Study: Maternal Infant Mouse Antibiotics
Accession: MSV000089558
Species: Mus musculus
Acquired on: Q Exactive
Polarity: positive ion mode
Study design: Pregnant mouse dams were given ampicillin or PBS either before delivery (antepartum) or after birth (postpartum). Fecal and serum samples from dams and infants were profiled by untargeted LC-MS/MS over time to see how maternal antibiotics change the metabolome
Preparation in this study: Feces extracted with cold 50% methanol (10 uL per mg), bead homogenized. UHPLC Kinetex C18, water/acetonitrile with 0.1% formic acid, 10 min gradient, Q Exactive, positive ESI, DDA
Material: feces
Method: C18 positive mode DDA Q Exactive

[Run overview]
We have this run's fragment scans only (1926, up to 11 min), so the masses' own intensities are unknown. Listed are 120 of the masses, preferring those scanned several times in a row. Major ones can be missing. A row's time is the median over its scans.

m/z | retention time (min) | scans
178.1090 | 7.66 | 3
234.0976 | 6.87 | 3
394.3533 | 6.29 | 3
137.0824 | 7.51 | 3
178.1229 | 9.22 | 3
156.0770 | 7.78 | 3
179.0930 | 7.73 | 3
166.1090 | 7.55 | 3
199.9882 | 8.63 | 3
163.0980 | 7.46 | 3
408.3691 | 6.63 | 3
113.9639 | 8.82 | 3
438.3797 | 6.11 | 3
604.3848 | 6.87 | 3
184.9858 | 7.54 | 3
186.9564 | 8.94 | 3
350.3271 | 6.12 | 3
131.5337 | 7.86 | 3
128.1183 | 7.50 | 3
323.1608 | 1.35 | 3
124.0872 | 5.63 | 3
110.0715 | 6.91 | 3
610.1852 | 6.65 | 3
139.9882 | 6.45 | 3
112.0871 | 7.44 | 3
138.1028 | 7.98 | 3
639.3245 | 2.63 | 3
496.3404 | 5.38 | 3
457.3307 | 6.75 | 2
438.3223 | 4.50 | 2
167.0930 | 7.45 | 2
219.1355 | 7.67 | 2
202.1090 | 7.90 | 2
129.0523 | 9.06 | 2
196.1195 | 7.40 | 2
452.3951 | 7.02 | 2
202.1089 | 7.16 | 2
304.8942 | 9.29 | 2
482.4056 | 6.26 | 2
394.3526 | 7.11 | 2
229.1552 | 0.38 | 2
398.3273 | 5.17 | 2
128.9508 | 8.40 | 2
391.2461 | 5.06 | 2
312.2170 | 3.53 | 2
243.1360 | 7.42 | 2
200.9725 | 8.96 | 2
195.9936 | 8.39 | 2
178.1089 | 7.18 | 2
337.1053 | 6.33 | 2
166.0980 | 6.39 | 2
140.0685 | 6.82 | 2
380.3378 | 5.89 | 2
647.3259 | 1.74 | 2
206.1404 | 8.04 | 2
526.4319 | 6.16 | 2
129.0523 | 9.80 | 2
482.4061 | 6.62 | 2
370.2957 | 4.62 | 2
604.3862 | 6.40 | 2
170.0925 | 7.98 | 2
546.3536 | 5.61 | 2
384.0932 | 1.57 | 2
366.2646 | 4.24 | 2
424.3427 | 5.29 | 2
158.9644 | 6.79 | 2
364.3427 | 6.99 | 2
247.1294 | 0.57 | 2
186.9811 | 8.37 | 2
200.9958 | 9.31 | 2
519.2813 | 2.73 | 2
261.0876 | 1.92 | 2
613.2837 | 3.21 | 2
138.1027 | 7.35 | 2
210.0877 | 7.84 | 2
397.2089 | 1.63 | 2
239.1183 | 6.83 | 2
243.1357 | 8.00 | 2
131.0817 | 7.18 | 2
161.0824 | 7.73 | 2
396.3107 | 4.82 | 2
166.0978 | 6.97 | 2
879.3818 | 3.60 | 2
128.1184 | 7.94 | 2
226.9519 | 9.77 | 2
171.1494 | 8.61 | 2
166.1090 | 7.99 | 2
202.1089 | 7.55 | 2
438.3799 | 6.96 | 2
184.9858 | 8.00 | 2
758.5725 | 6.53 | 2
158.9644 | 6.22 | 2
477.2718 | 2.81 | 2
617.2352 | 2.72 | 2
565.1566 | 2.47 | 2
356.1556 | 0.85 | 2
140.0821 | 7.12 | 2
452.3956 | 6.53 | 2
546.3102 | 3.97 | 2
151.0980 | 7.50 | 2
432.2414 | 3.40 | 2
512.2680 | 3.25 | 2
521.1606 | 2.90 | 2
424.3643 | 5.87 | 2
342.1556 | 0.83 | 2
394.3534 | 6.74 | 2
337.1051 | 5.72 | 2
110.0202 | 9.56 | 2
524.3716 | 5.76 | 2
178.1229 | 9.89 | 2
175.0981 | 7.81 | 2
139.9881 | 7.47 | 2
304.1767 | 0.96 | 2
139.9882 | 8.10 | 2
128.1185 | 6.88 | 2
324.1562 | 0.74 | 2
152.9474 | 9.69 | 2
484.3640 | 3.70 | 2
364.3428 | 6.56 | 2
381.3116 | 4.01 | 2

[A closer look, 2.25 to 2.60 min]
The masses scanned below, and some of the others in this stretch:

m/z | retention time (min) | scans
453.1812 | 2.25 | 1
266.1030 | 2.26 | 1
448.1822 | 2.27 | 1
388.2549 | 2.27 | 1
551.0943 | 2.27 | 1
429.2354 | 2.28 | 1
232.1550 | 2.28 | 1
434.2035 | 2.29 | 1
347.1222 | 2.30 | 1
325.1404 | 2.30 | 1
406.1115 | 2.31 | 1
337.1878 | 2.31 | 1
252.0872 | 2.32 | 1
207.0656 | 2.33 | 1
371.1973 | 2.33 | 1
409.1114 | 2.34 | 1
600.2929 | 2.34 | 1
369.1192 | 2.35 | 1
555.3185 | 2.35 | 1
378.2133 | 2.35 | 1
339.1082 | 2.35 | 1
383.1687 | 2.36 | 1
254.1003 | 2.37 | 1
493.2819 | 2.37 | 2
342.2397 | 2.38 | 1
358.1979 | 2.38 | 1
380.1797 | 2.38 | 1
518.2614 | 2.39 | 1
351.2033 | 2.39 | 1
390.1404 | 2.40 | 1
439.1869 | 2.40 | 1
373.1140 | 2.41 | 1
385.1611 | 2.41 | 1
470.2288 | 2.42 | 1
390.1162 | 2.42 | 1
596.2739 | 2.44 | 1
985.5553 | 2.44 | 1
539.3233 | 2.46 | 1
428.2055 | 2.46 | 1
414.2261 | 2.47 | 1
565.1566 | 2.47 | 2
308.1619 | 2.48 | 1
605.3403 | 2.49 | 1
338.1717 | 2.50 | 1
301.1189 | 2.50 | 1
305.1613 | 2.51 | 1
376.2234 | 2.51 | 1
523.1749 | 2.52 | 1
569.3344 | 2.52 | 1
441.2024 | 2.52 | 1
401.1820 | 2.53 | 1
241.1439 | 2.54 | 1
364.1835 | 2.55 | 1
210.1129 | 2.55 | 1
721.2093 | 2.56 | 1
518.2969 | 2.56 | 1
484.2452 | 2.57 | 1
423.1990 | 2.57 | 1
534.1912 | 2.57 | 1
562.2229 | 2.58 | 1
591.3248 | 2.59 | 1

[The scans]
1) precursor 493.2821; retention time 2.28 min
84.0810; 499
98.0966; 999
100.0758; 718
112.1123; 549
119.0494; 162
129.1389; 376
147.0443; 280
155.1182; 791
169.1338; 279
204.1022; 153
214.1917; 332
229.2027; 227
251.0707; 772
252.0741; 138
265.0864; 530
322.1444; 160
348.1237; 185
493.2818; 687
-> Ion C28H37N4O4+, likely [M+H]+ of C28H36N4O4; structure open. (p = 0.97).
Fragment ions:
  m/z 84.0810 C5H10N+
  m/z 98.0966 C6H12N+
  m/z 100.0758 C5H10NO+
  m/z 112.1123 C7H14N+
  m/z 119.0494 C8H7O+
  m/z 129.1389 C7H17N2+
  m/z 147.0443 C9H7O2+
  m/z 155.1182 C8H15N2O+
  m/z 169.1338 C9H17N2O+
  m/z 204.1022 C12H14NO2+
  m/z 214.1917 C11H24N3O+
  m/z 229.2027 C11H25N4O+
  m/z 251.0707 C16H11O3+
  m/z 265.0864 C17H13O3+
  m/z 322.1444 C20H20NO3+
  m/z 348.1237 C21H18NO4+
  m/z 493.2818 C28H37N4O4+ (precursor)
Possible structures for C28H36N4O4 [M+H]+ (probability):
  0.28 O=C1C2c3cc(ccc3OC2c2ccc(O)cc2)C2CC(O)=NCCCN1CCCCNCCCN2
  0.17 O=C1CC2NCCCNCCCCN(CCCN1)C(=O)C=Cc1ccc(O)c(c1)Oc1ccc2cc1
  0.05 O=C1CC2NCCCCNCCCN(CCCN1)C(=O)C1c3cc2ccc3OC1c1ccc(O)cc1
  0.04 O=C1CC2NCCCNCCCCN(CCCN1)C(=O)C1c3c(cccc32)OC1c1ccc(O)cc1
  0.46 none of these

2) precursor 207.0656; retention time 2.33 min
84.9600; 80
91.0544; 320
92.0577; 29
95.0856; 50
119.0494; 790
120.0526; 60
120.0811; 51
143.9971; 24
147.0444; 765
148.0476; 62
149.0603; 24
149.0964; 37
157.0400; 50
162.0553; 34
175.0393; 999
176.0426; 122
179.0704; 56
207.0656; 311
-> Composition C11H11O4+; not identified further. (p = 1.00). Class: Cinnamic acids and derivatives.
Fragment ions:
  m/z 91.0544 C7H7+
  m/z 119.0494 C8H7O+ loss of C3H4O3
  m/z 147.0444 C9H7O2+ loss of C2H4O2
  m/z 175.0393 C10H7O3+ loss of CH4O
  m/z 179.0704 C10H11O3+ loss of CO
  m/z 207.0656 C11H11O4+ (precursor)

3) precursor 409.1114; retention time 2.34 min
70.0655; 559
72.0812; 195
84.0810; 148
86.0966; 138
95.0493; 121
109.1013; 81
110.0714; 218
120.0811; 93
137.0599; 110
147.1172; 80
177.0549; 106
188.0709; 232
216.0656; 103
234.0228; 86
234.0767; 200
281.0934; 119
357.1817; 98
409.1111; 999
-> Fragments with one fitting formula: 147.1172 C11H15+, 137.0599 C8H9O2+, 120.0811 C8H10N+, 110.0714 C5H8N3+, 109.1013 C8H13+, 95.0493 C6H7O+, 86.0966 C5H12N+, 84.0810 C5H10N+, 72.0812 C4H10N+, 70.0655 C4H8N+. Tentative formulas, best first: C15H17N6O8+ 0.09. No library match.

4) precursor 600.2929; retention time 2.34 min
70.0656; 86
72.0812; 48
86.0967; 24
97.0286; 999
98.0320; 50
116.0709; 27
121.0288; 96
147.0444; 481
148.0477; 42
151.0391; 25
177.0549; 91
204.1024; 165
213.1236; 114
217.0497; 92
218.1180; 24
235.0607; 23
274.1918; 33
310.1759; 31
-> Best ion formula, uncertain: C31H42N3O9+. (p = 0.74).
Fragment ions:
  m/z 70.0656 C4H8N+
  m/z 72.0812 C4H10N+
  m/z 97.0286 C5H5O2+
  m/z 121.0288 C7H5O2+
  m/z 147.0444 C9H7O2+
  m/z 177.0549 C10H9O3+
  m/z 204.1024 C12H14NO2+
  m/z 213.1236 C10H17N2O3+
  m/z 217.0497 C12H9O4+

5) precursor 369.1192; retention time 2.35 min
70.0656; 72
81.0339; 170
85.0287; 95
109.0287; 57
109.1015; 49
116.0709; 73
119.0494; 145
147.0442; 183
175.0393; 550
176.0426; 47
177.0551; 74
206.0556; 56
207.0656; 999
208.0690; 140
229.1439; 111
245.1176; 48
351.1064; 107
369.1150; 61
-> Composition C17H21O9+; not identified further. (p = 1.00). Class: Cinnamic acids and derivatives.
Fragment ions:
  m/z 81.0339 C5H5O+
  m/z 85.0287 C4H5O2+
  m/z 109.0287 C6H5O2+
  m/z 109.1015 C8H13+
  m/z 119.0494 C8H7O+
  m/z 147.0442 C9H7O2+
  m/z 175.0393 C10H7O3+
  m/z 177.0551 C10H9O3+
  m/z 207.0656 C11H11O4+
  m/z 245.1176 C15H17O3+
  m/z 369.1150 C17H21O9+ (precursor)

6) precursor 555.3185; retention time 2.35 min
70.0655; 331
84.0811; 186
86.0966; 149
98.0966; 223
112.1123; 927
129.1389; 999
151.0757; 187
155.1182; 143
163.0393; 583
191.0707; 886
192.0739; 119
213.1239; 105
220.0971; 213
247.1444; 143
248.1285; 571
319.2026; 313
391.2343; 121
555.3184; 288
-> Ion C30H43N4O6+, likely [M+H]+ of C30H42N4O6; structure open. (p = 0.94).
Fragment ions:
  m/z 70.0655 C4H8N+
  m/z 84.0811 C5H10N+
  m/z 86.0966 C5H12N+
  m/z 98.0966 C6H12N+
  m/z 112.1123 C7H14N+
  m/z 129.1389 C7H17N2+
  m/z 151.0757 C9H11O2+
  m/z 155.1182 C8H15N2O+
  m/z 163.0393 C9H7O3+
  m/z 191.0707 C11H11O3+
  m/z 213.1239 C10H17N2O3+
  m/z 220.0971 C12H14NO3+
  m/z 247.1444 C14H19N2O2+
  m/z 248.1285 C14H18NO3+
  m/z 319.2026 C18H27N2O3+
  m/z 391.2343 C20H31N4O4+
  m/z 555.3184 C30H43N4O6+ (precursor)

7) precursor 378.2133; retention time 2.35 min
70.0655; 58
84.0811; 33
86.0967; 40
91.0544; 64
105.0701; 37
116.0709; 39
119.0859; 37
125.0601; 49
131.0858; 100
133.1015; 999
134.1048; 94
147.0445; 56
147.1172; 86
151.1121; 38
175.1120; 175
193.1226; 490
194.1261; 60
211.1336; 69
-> Ion C17H32NO8+, likely [M+NH4]+ of C17H28O8; structure open. (p = 0.93).
Fragment ions:
  m/z 91.0544 C7H7+
  m/z 125.0601 C7H9O2+
  m/z 131.0858 C10H11+
  m/z 133.1015 C10H13+
  m/z 147.0445 C9H7O2+
  m/z 147.1172 C11H15+
  m/z 175.1120 C12H15O+
  m/z 193.1226 C12H17O2+
  m/z 211.1336 C12H19O3+

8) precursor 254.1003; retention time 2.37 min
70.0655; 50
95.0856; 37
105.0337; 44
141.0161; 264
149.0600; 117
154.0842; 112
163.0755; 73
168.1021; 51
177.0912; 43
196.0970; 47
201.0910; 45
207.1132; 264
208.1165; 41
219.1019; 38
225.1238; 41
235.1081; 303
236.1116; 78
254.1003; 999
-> Best ion formula, uncertain: C10H17NNaO5+. This ion alone may not settle the call.

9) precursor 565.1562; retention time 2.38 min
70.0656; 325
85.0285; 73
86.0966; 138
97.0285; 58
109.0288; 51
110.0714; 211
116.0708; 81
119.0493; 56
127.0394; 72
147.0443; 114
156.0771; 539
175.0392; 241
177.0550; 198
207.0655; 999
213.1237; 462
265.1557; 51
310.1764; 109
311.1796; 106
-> Fragments with one fitting formula: 156.0771 C6H10N3O2+, 127.0394 C6H7O3+, 116.0708 C5H10NO2+, 110.0714 C5H8N3+, 109.0288 C6H5O2+, 97.0285 C5H5O2+, 86.0966 C5H12N+, 85.0285 C4H5O2+, 70.0656 C4H8N+. No formula scored well. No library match.

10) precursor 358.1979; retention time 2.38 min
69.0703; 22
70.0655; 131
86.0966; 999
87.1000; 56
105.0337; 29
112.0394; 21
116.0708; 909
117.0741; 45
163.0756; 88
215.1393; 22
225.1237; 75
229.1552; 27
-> Ion C16H28N3O6+, likely [M+H]+ of C16H27N3O6; structure open. (p = 0.97). Class: Carboxylic acids and derivatives.
Fragment ions:
  m/z 70.0655 C4H8N+
  m/z 86.0966 C5H12N+
  m/z 116.0708 C5H10NO2+
  m/z 163.0756 C10H11O2+
  m/z 225.1237 C11H17N2O3+
Possible structures for C16H27N3O6 [M+H]+ (probability):
  0.12 CCC(C)C(NC(=O)C(CO)NC(C)=O)C(=O)N1CCCC1C(=O)O (in silico)
  0.88 none of these

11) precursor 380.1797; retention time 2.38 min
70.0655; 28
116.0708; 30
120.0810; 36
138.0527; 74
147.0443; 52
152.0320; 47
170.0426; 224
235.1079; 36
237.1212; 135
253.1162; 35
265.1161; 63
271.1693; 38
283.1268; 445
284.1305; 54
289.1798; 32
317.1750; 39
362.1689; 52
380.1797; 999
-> Elutes with scan 10, and together they fit one molecule, C16H27N3O6, as [M+H]+ there and [M+Na]+ here. That would make the ion C16H27N3NaO6+.
Fragment ions:
  m/z 70.0655 C4H8N+
  m/z 116.0708 C5H10NO2+
  m/z 120.0810 C8H10N+
  m/z 138.0527 C5H9NNaO2+
  m/z 147.0443 C9H7O2+
  m/z 152.0320 C5H7NNaO3+
  m/z 170.0426 C5H9NNaO4+
  m/z 235.1079 C12H15N2O3+
  m/z 237.1212 C10H18N2NaO3+
  m/z 253.1162 C10H18N2NaO4+
  m/z 265.1161 C11H18N2NaO4+
  m/z 283.1268 C11H20N2NaO5+ loss of C5H7NO
  m/z 362.1689 C16H25N3NaO5+ loss of H2O
  m/z 380.1797 C16H27N3NaO6+ (precursor)

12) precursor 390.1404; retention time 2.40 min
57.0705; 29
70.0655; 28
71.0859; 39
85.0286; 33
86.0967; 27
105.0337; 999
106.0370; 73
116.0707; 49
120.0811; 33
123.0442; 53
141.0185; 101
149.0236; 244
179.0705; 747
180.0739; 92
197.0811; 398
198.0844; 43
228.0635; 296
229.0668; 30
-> Ion C16H24NO10+, likely [M+NH4]+ of C16H20O10; structure open. (p = 0.95). Class: Organooxygen compounds.
Fragment ions:
  m/z 105.0337 C7H5O+
  m/z 123.0442 C7H7O2+
  m/z 141.0185 C6H5O4+
  m/z 149.0236 C8H5O3+
  m/z 179.0705 C10H11O3+
  m/z 197.0811 C10H13O4+
  m/z 228.0635 C10H12O6+•
Possible structures for C16H20O10 [M+NH4]+ (probability):
  0.18 O=C(OCC(O)COC1OC(C(=O)O)C(O)C(O)C1O)c1ccccc1
  0.12 O=C(OCC(CO)OC1OC(C(=O)O)C(O)C(O)C1O)c1ccccc1 (in silico)
  0.70 none of these

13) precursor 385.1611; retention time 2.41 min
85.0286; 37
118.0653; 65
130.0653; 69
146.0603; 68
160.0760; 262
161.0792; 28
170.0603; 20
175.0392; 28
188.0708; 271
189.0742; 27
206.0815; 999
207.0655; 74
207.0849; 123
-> Ion C17H25N2O8+, likely [M+NH4]+ of C17H21NO8; structure open. (p = 0.99). Class: Indoles and derivatives.
Fragment ions:
  m/z 118.0653 C8H8N+
  m/z 130.0653 C9H8N+
  m/z 146.0603 C9H8NO+
  m/z 160.0760 C10H10NO+
  m/z 188.0708 C11H10NO2+
  m/z 206.0815 C11H12NO3+
  m/z 207.0655 C11H11O4+
Possible structures for C17H21NO8 [M+NH4]+ (probability):
  0.12 O=C(O)C(Cc1c[nH]c2ccccc12)OC1OC(CO)C(O)C(O)C1O (in silico)
  0.88 none of these

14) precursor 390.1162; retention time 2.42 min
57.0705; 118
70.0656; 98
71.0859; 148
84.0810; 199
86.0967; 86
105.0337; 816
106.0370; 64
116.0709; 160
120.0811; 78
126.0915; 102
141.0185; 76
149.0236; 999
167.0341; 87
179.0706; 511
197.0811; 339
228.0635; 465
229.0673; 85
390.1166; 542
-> Comes out with scan 13, and together they fit one molecule, C17H21NO8, as [M+NH4]+ there and [M+Na]+ here. That would make the ion C17H21NNaO8+.
Fragment ions:
  m/z 57.0705 C4H9+
  m/z 70.0656 C4H8N+
  m/z 71.0859 C5H11+
  m/z 84.0810 C5H10N+
  m/z 86.0967 C5H12N+
  m/z 105.0337 C7H5O+
  m/z 116.0709 C5H10NO2+
  m/z 120.0811 C8H10N+
  m/z 126.0915 C7H12NO+
  m/z 141.0185 C6H5O4+
  m/z 149.0236 C8H5O3+
  m/z 167.0341 C8H7O4+
  m/z 179.0706 C10H11O3+
  m/z 197.0811 C10H13O4+
  m/z 228.0635 C11H11NNaO3+
  m/z 390.1166 C17H21NNaO8+ (precursor)

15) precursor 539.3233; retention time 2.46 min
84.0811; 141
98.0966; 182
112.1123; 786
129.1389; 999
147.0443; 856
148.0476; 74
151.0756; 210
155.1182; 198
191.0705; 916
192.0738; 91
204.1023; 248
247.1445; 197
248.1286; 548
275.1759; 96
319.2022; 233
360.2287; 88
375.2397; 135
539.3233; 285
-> Ion C30H43N4O5+, likely [M+H]+ of C30H42N4O5; structure open. (p = 0.97).
Fragment ions:
  m/z 84.0811 C5H10N+
  m/z 98.0966 C6H12N+
  m/z 112.1123 C7H14N+
  m/z 129.1389 C7H17N2+
  m/z 147.0443 C9H7O2+
  m/z 151.0756 C9H11O2+
  m/z 155.1182 C8H15N2O+
  m/z 191.0705 C11H11O3+
  m/z 204.1023 C12H14NO2+
  m/z 247.1445 C14H19N2O2+
  m/z 248.1286 C14H18NO3+
  m/z 275.1759 C16H23N2O2+
  m/z 319.2022 C18H27N2O3+
  m/z 360.2287 C20H30N3O3+
  m/z 375.2397 C20H31N4O3+
  m/z 539.3233 C30H43N4O5+ (precursor)
Possible structures for C30H42N4O5 [M+H]+ (probability):
  0.13 COc1ccc(C=CC(=O)N2CCCCNCCCNC(c3ccc(O)cc3)CC(=O)NCCC2)cc1OC (in silico)
  0.87 none of these

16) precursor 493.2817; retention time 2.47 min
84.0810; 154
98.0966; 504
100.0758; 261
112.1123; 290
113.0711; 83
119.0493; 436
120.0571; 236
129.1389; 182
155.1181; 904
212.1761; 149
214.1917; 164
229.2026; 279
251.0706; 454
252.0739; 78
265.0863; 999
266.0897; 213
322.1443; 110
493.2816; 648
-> Tentatively O=C1C2c3cc(ccc3OC2c2ccc(O)cc2)C2CC(O)=NCCCN1CCCCNCCCN2 or a related isomer (C28H36N4O4, [M+H]+). (p = 0.52). Class: 2-arylbenzofuran flavonoids.
Fragment ions:
  m/z 84.0810 C5H10N+
  m/z 98.0966 C6H12N+
  m/z 100.0758 C5H10NO+
  m/z 112.1123 C7H14N+
  m/z 113.0711 C5H9N2O+
  m/z 119.0493 C8H7O+
  m/z 120.0571 C8H8O+•
  m/z 129.1389 C7H17N2+
  m/z 155.1181 C8H15N2O+
  m/z 212.1761 C11H22N3O+
  m/z 214.1917 C11H24N3O+
  m/z 229.2026 C11H25N4O+
  m/z 251.0706 C16H11O3+
  m/z 265.0863 C17H13O3+
  m/z 322.1443 C20H20NO3+
  m/z 493.2816 C28H37N4O4+ (precursor)
Possible structures for C28H36N4O4 [M+H]+ (probability):
  0.37 O=C1C2c3cc(ccc3OC2c2ccc(O)cc2)C2CC(O)=NCCCN1CCCCNCCCN2
  0.08 O=C1CC2NCCCCNCCCN(CCCN1)C(=O)C1c3cc2ccc3OC1c1ccc(O)cc1
  0.08 O=C1CC2NCCCNCCCCN(CCCN1)C(=O)C=Cc1ccc(O)c(c1)Oc1ccc2cc1
  0.06 O=C1CC2NCCCNCCCCN(CCCN1)C(=O)C1c3c(cccc32)OC1c1ccc(O)cc1
  0.41 none of these

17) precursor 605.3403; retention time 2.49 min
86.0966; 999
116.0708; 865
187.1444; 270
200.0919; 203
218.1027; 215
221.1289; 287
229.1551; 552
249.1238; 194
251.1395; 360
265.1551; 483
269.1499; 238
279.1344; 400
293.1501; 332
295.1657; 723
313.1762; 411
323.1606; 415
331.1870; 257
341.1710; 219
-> Ion C27H49N4O11+, likely [M+H]+ of C27H48N4O11; structure open. (p = 0.91).
Fragment ions:
  m/z 86.0966 C5H12N+
  m/z 116.0708 C5H10NO2+
  m/z 187.1444 C9H19N2O2+
  m/z 200.0919 C9H14NO4+
  m/z 218.1027 C9H16NO5+
  m/z 221.1289 C12H17N2O2+
  m/z 229.1551 C11H21N2O3+
  m/z 249.1238 C13H17N2O3+
  m/z 251.1395 C13H19N2O3+
  m/z 265.1551 C14H21N2O3+
  m/z 269.1499 C13H21N2O4+
  m/z 279.1344 C14H19N2O4+
  m/z 293.1501 C15H21N2O4+
  m/z 295.1657 C15H23N2O4+
  m/z 313.1762 C15H25N2O5+
  m/z 323.1606 C16H23N2O5+
  m/z 331.1870 C15H27N2O6+
  m/z 341.1710 C16H25N2O6+

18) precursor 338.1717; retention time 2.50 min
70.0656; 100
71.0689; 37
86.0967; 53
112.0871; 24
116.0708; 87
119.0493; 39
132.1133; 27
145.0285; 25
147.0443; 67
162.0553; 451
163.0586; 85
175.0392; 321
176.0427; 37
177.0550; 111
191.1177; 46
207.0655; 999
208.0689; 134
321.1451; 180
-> Composition C16H24N3O5+; not identified further. (p = 0.98).
Fragment ions:
  m/z 70.0656 C4H8N+
  m/z 86.0967 C5H12N+
  m/z 116.0708 C5H10NO2+
  m/z 147.0443 C9H7O2+
  m/z 162.0553 C9H8NO2+
  m/z 175.0392 C10H7O3+
  m/z 177.0550 C10H9O3+
  m/z 191.1177 C11H15N2O+
  m/z 207.0655 C11H11O4+
  m/z 321.1451 C16H21N2O5+ loss of NH3

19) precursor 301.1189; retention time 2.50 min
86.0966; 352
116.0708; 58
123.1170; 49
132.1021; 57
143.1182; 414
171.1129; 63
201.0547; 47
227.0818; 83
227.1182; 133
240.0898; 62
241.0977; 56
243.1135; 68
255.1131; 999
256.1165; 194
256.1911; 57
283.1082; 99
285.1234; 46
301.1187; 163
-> Ion C16H17N2O4+, likely [M+H]+ of C16H16N2O4; structure open. (p = 0.88).
Fragment ions:
  m/z 116.0708 C5H10NO2+
  m/z 201.0547 C12H9O3+
  m/z 227.0818 C13H11N2O2+ loss of C3H6O2
  m/z 227.1182 C14H15N2O+ loss of C2H2O3
  m/z 241.0977 C14H13N2O2+ loss of C2H4O2
  m/z 243.1135 C14H15N2O2+ loss of C2H2O2
  m/z 255.1131 C15H15N2O2+ loss of CH2O2
  m/z 283.1082 C16H15N2O3+ loss of H2O
  m/z 301.1187 C16H17N2O4+ (precursor)

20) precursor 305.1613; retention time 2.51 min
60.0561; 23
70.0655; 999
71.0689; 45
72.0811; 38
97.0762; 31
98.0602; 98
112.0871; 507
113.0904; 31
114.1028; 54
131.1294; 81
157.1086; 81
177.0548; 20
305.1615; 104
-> Best ion formula, uncertain: C15H21N4O3+. (p = 0.54).
Fragment ions:
  m/z 70.0655 C4H8N+
  m/z 98.0602 C5H8NO+
  m/z 112.0871 C5H10N3+
  m/z 114.1028 C5H12N3+
  m/z 131.1294 C5H15N4+
  m/z 157.1086 C6H13N4O+
  m/z 305.1615 C15H21N4O3+ (precursor)
Possible structures for C15H20N4O3 [M+H]+ (probability):
  0.13 COc1cc(C=CC(=O)NC2CCCN2C(=N)N)ccc1O (in silico)
  0.87 none of these

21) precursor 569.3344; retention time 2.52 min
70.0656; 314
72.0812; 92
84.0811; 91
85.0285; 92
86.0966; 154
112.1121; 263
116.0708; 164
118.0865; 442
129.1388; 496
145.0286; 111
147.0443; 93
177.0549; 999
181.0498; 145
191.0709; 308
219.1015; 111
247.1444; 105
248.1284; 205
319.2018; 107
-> Fragments with one fitting formula: 129.1388 C7H17N2+, 118.0865 C5H12NO2+, 116.0708 C5H10NO2+, 112.1121 C7H14N+, 86.0966 C5H12N+, 85.0285 C4H5O2+, 84.0811 C5H10N+, 72.0812 C4H10N+, 70.0656 C4H8N+. Tentative formulas, best first: C31H45N4O6+ 0.29. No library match.

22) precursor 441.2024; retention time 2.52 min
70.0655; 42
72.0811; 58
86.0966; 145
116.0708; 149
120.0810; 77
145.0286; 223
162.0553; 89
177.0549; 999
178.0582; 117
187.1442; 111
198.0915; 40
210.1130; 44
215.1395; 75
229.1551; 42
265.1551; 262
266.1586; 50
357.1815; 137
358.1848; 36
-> Diferuloyl putrescine, COc1cc(C=CC(=O)NCCCCNC(=O)C=Cc2ccc(O)c(OC)c2)ccc1O; C24H28N2O6, [M+H]+. No standard was run. (p = 0.91). Class: Cinnamic acids and derivatives.
Fragment ions:
  m/z 70.0655 C4H8N+
  m/z 72.0811 C4H10N+
  m/z 86.0966 C5H12N+
  m/z 116.0708 C5H10NO2+
  m/z 120.0810 C8H10N+
  m/z 145.0286 C9H5O2+
  m/z 162.0553 C9H8NO2+
  m/z 177.0549 C10H9O3+ feruloyl acylium
  m/z 187.1442 C9H19N2O2+
  m/z 198.0915 C13H12NO+
  m/z 210.1130 C11H16NO3+
  m/z 215.1395 C10H19N2O3+
  m/z 229.1551 C11H21N2O3+
  m/z 265.1551 C14H21N2O3+
  m/z 357.1815 C20H25N2O4+ loss of C4H4O2
Possible structures for C24H28N2O6 [M+H]+ (probability):
  0.91 Diferuloyl putrescine, COc1cc(C=CC(=O)NCCCCNC(=O)C=Cc2ccc(O)c(OC)c2)ccc1O
  0.09 none of these

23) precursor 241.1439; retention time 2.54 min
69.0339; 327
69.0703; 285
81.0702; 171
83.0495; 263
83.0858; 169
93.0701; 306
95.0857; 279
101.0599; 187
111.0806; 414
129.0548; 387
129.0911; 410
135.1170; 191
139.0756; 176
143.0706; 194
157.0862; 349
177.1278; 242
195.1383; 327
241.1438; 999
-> Composition C13H21O4+; not identified further. (p = 1.00).
Fragment ions:
  m/z 69.0339 C4H5O+
  m/z 69.0703 C5H9+
  m/z 81.0702 C6H9+
  m/z 83.0495 C5H7O+
  m/z 83.0858 C6H11+
  m/z 93.0701 C7H9+
  m/z 95.0857 C7H11+
  m/z 101.0599 C5H9O2+
  m/z 111.0806 C7H11O+
  m/z 129.0548 C6H9O3+
  m/z 129.0911 C7H13O2+
  m/z 135.1170 C10H15+
  m/z 139.0756 C8H11O2+
  m/z 143.0706 C7H11O3+ loss of C6H10O
  m/z 157.0862 C8H13O3+ loss of C5H8O
  m/z 177.1278 C12H17O+ loss of CH2O2 + H2O
  m/z 195.1383 C12H19O2+ loss of CH2O2
  m/z 241.1438 C13H21O4+ (precursor)

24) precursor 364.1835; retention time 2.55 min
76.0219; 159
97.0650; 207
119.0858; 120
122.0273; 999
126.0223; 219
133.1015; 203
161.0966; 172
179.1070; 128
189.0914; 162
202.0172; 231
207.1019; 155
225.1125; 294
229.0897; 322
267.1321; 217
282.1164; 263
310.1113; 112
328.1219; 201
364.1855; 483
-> Best ion formula, uncertain: C16H27N3NaO5+. This ion alone may not settle the call.

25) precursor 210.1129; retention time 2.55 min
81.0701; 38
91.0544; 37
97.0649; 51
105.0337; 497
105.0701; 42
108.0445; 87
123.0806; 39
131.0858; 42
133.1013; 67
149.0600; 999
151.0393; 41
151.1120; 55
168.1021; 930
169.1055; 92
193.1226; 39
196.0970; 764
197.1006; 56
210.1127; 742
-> Ion C11H16NO3+, likely [M+H]+ of C11H15NO3; structure open. (p = 0.89).
Fragment ions:
  m/z 97.0649 C6H9O+
  m/z 105.0337 C7H5O+
  m/z 105.0701 C8H9+
  m/z 108.0445 C6H6NO+
  m/z 131.0858 C10H11+ loss of CH5NO3
  m/z 133.1013 C10H13+ loss of CH3NO3
  m/z 149.0600 C9H9O2+ loss of C2H7NO
  m/z 151.0393 C8H7O3+ loss of C3H9N
  m/z 151.1120 C10H15O+ loss of CHNO2
  m/z 168.1021 C9H14NO2+ loss of C2H2O
  m/z 196.0970 C10H14NO3+ loss of CH2
  m/z 210.1127 C11H16NO3+ (precursor)

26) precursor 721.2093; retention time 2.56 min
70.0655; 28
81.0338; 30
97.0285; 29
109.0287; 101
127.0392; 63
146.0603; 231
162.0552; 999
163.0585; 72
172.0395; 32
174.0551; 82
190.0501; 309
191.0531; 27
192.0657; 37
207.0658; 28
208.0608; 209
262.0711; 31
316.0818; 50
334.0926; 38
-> Fragments with one fitting formula: 127.0392 C6H7O3+, 109.0287 C6H5O2+. No formula scored well. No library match.

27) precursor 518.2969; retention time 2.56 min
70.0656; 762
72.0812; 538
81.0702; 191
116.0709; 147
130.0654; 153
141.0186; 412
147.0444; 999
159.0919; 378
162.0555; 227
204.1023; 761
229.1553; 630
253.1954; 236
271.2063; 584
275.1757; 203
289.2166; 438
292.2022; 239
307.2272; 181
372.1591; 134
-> Ion C26H40N5O6+, likely [M+H]+ of C26H39N5O6; structure open. (p = 0.89). Class: Polypeptides. A better scan would help confirm this.
Fragment ions:
  m/z 70.0656 C4H8N+
  m/z 72.0812 C4H10N+
  m/z 81.0702 C6H9+
  m/z 116.0709 C5H10NO2+
  m/z 130.0654 C9H8N+
  m/z 141.0186 C6H5O4+
  m/z 147.0444 C9H7O2+
  m/z 159.0919 C10H11N2+
  m/z 162.0555 C9H8NO2+
  m/z 204.1023 C12H14NO2+
  m/z 229.1553 C11H21N2O3+
  m/z 253.1954 C19H25+
  m/z 271.2063 C19H27O+
  m/z 275.1757 C16H23N2O2+
  m/z 289.2166 C19H29O2+
  m/z 292.2022 C16H26N3O2+
  m/z 307.2272 C19H31O3+
Possible structures for C26H39N5O6 [M+H]+ (probability):
  0.12 CC(C)C(NC(=O)C(N)Cc1ccccc1)C(=O)NC(C(=O)N1CCCC1C(=O)NCC(=O)O)C(C)C (in silico)
  0.88 none of these

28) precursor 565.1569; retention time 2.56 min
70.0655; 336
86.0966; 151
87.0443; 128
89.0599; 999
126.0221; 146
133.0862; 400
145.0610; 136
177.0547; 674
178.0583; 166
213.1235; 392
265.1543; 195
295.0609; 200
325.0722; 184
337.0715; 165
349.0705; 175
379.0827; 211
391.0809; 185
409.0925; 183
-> Fragments with one fitting formula: 145.0610 C5H9N2O3+, 133.0862 C6H13O3+, 89.0599 C4H9O2+, 87.0443 C4H7O2+, 86.0966 C5H12N+, 70.0655 C4H8N+. No formula scored well. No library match.

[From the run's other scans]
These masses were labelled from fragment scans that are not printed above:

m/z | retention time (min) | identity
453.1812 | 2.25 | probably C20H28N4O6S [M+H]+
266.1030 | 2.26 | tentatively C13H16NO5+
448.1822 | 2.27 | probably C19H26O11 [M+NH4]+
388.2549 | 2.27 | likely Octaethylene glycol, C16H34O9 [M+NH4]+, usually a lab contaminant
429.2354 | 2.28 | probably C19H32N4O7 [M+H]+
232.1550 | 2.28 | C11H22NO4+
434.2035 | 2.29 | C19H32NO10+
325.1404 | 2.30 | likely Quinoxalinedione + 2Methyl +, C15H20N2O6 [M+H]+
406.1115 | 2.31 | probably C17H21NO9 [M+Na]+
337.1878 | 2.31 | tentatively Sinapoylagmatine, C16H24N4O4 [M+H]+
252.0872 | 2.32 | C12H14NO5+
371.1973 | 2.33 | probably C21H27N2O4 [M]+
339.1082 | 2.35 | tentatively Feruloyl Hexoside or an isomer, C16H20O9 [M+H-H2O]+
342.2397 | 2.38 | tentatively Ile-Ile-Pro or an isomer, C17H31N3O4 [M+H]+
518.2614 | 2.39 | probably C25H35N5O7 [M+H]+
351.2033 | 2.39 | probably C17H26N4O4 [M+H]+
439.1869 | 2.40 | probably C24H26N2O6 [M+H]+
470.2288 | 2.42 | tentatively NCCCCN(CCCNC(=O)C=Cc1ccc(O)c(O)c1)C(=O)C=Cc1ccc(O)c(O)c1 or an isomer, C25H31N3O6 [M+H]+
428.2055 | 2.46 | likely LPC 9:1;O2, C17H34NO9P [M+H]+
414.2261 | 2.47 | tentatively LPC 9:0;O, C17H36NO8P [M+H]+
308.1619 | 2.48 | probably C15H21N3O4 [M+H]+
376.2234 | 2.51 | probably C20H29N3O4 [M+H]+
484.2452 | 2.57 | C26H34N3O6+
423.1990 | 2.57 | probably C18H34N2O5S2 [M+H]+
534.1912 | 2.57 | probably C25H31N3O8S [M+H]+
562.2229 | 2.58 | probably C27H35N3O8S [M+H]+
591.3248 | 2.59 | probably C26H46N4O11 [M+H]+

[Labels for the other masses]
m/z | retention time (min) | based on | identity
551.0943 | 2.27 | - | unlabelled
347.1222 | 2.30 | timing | probably [M+Na]+ of the molecule that gives 325.1404 (likely Quinoxalinedione + 2Methyl +)
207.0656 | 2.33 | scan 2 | C11H11O4+
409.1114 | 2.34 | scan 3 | unlabelled
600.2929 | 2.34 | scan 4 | tentatively C31H42N3O9+
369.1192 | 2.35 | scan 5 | C17H21O9+
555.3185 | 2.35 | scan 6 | probably C30H42N4O6 [M+H]+
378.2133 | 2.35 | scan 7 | probably C17H28O8 [M+NH4]+
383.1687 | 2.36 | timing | probably [M+Na]+ of the molecule that gives 378.2133 (C17H28O8)
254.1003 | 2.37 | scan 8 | tentatively C10H17NNaO5+
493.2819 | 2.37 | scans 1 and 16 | tentatively O=C1C2c3cc(ccc3OC2c2ccc(O)cc2)C2CC(O)=NCCCN1CCCCNCCCN2 or an isomer, C28H36N4O4 [M+H]+
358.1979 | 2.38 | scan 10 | probably C16H27N3O6 [M+H]+
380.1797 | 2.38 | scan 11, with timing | probably [M+Na]+ of the molecule that gives 358.1979 (C16H27N3O6)
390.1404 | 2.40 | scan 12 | probably C16H20O10 [M+NH4]+
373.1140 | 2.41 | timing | probably [M+H]+ of the molecule that gives 390.1404 (C16H20O10)
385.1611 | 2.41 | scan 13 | probably C17H21NO8 [M+NH4]+
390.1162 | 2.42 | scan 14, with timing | probably [M+Na]+ of the molecule that gives 385.1611 (C17H21NO8)
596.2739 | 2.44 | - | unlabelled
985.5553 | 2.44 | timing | probably [2M+H]+ of the molecule that gives 493.2819 (C28H36N4O4)
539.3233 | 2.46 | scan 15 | probably C30H42N4O5 [M+H]+
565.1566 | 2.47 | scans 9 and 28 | unlabelled
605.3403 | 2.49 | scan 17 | probably C27H48N4O11 [M+H]+
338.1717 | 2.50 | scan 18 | C16H24N3O5+
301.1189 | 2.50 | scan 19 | probably C16H16N2O4 [M+H]+
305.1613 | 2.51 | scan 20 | tentatively C15H21N4O3+
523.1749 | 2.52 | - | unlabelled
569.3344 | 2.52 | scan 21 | unlabelled
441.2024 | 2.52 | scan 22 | Diferuloyl putrescine, C24H28N2O6 [M+H]+
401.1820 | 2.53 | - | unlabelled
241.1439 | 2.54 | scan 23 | C13H21O4+
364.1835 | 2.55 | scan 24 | tentatively C16H27N3NaO5+
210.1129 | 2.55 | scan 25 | probably C11H15NO3 [M+H]+
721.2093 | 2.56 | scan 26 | unlabelled
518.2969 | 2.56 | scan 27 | probably C26H39N5O6 [M+H]+

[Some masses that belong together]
- At 2.30 min, 2 masses probably come from one molecule, likely Quinoxalinedione + 2Methyl + (C15H20N2O6): 325.1404 [M+H]+ and 347.1222 [M+Na]+.
- At 2.35 min, 2 masses probably come from one molecule, C17H28O8: 378.2133 [M+NH4]+ and 383.1687 [M+Na]+.
- At 2.37 min, 2 masses probably come from one molecule, tentatively O=C1C2c3cc(ccc3OC2c2ccc(O)cc2)C2CC(O)=NCCCN1CCCCNCCCN2 or an isomer (C28H36N4O4): 493.2819 [M+H]+ and 985.5553 [2M+H]+.
- At 2.38 min, 2 masses probably come from one molecule, C16H27N3O6: 358.1979 [M+H]+ and 380.1797 [M+Na]+.
- At 2.40 min, 2 masses probably come from one molecule, C16H20O10: 390.1404 [M+NH4]+ and 373.1140 [M+H]+.
- At 2.41 min, 2 masses probably come from one molecule, C17H21NO8: 385.1611 [M+NH4]+ and 390.1162 [M+Na]+.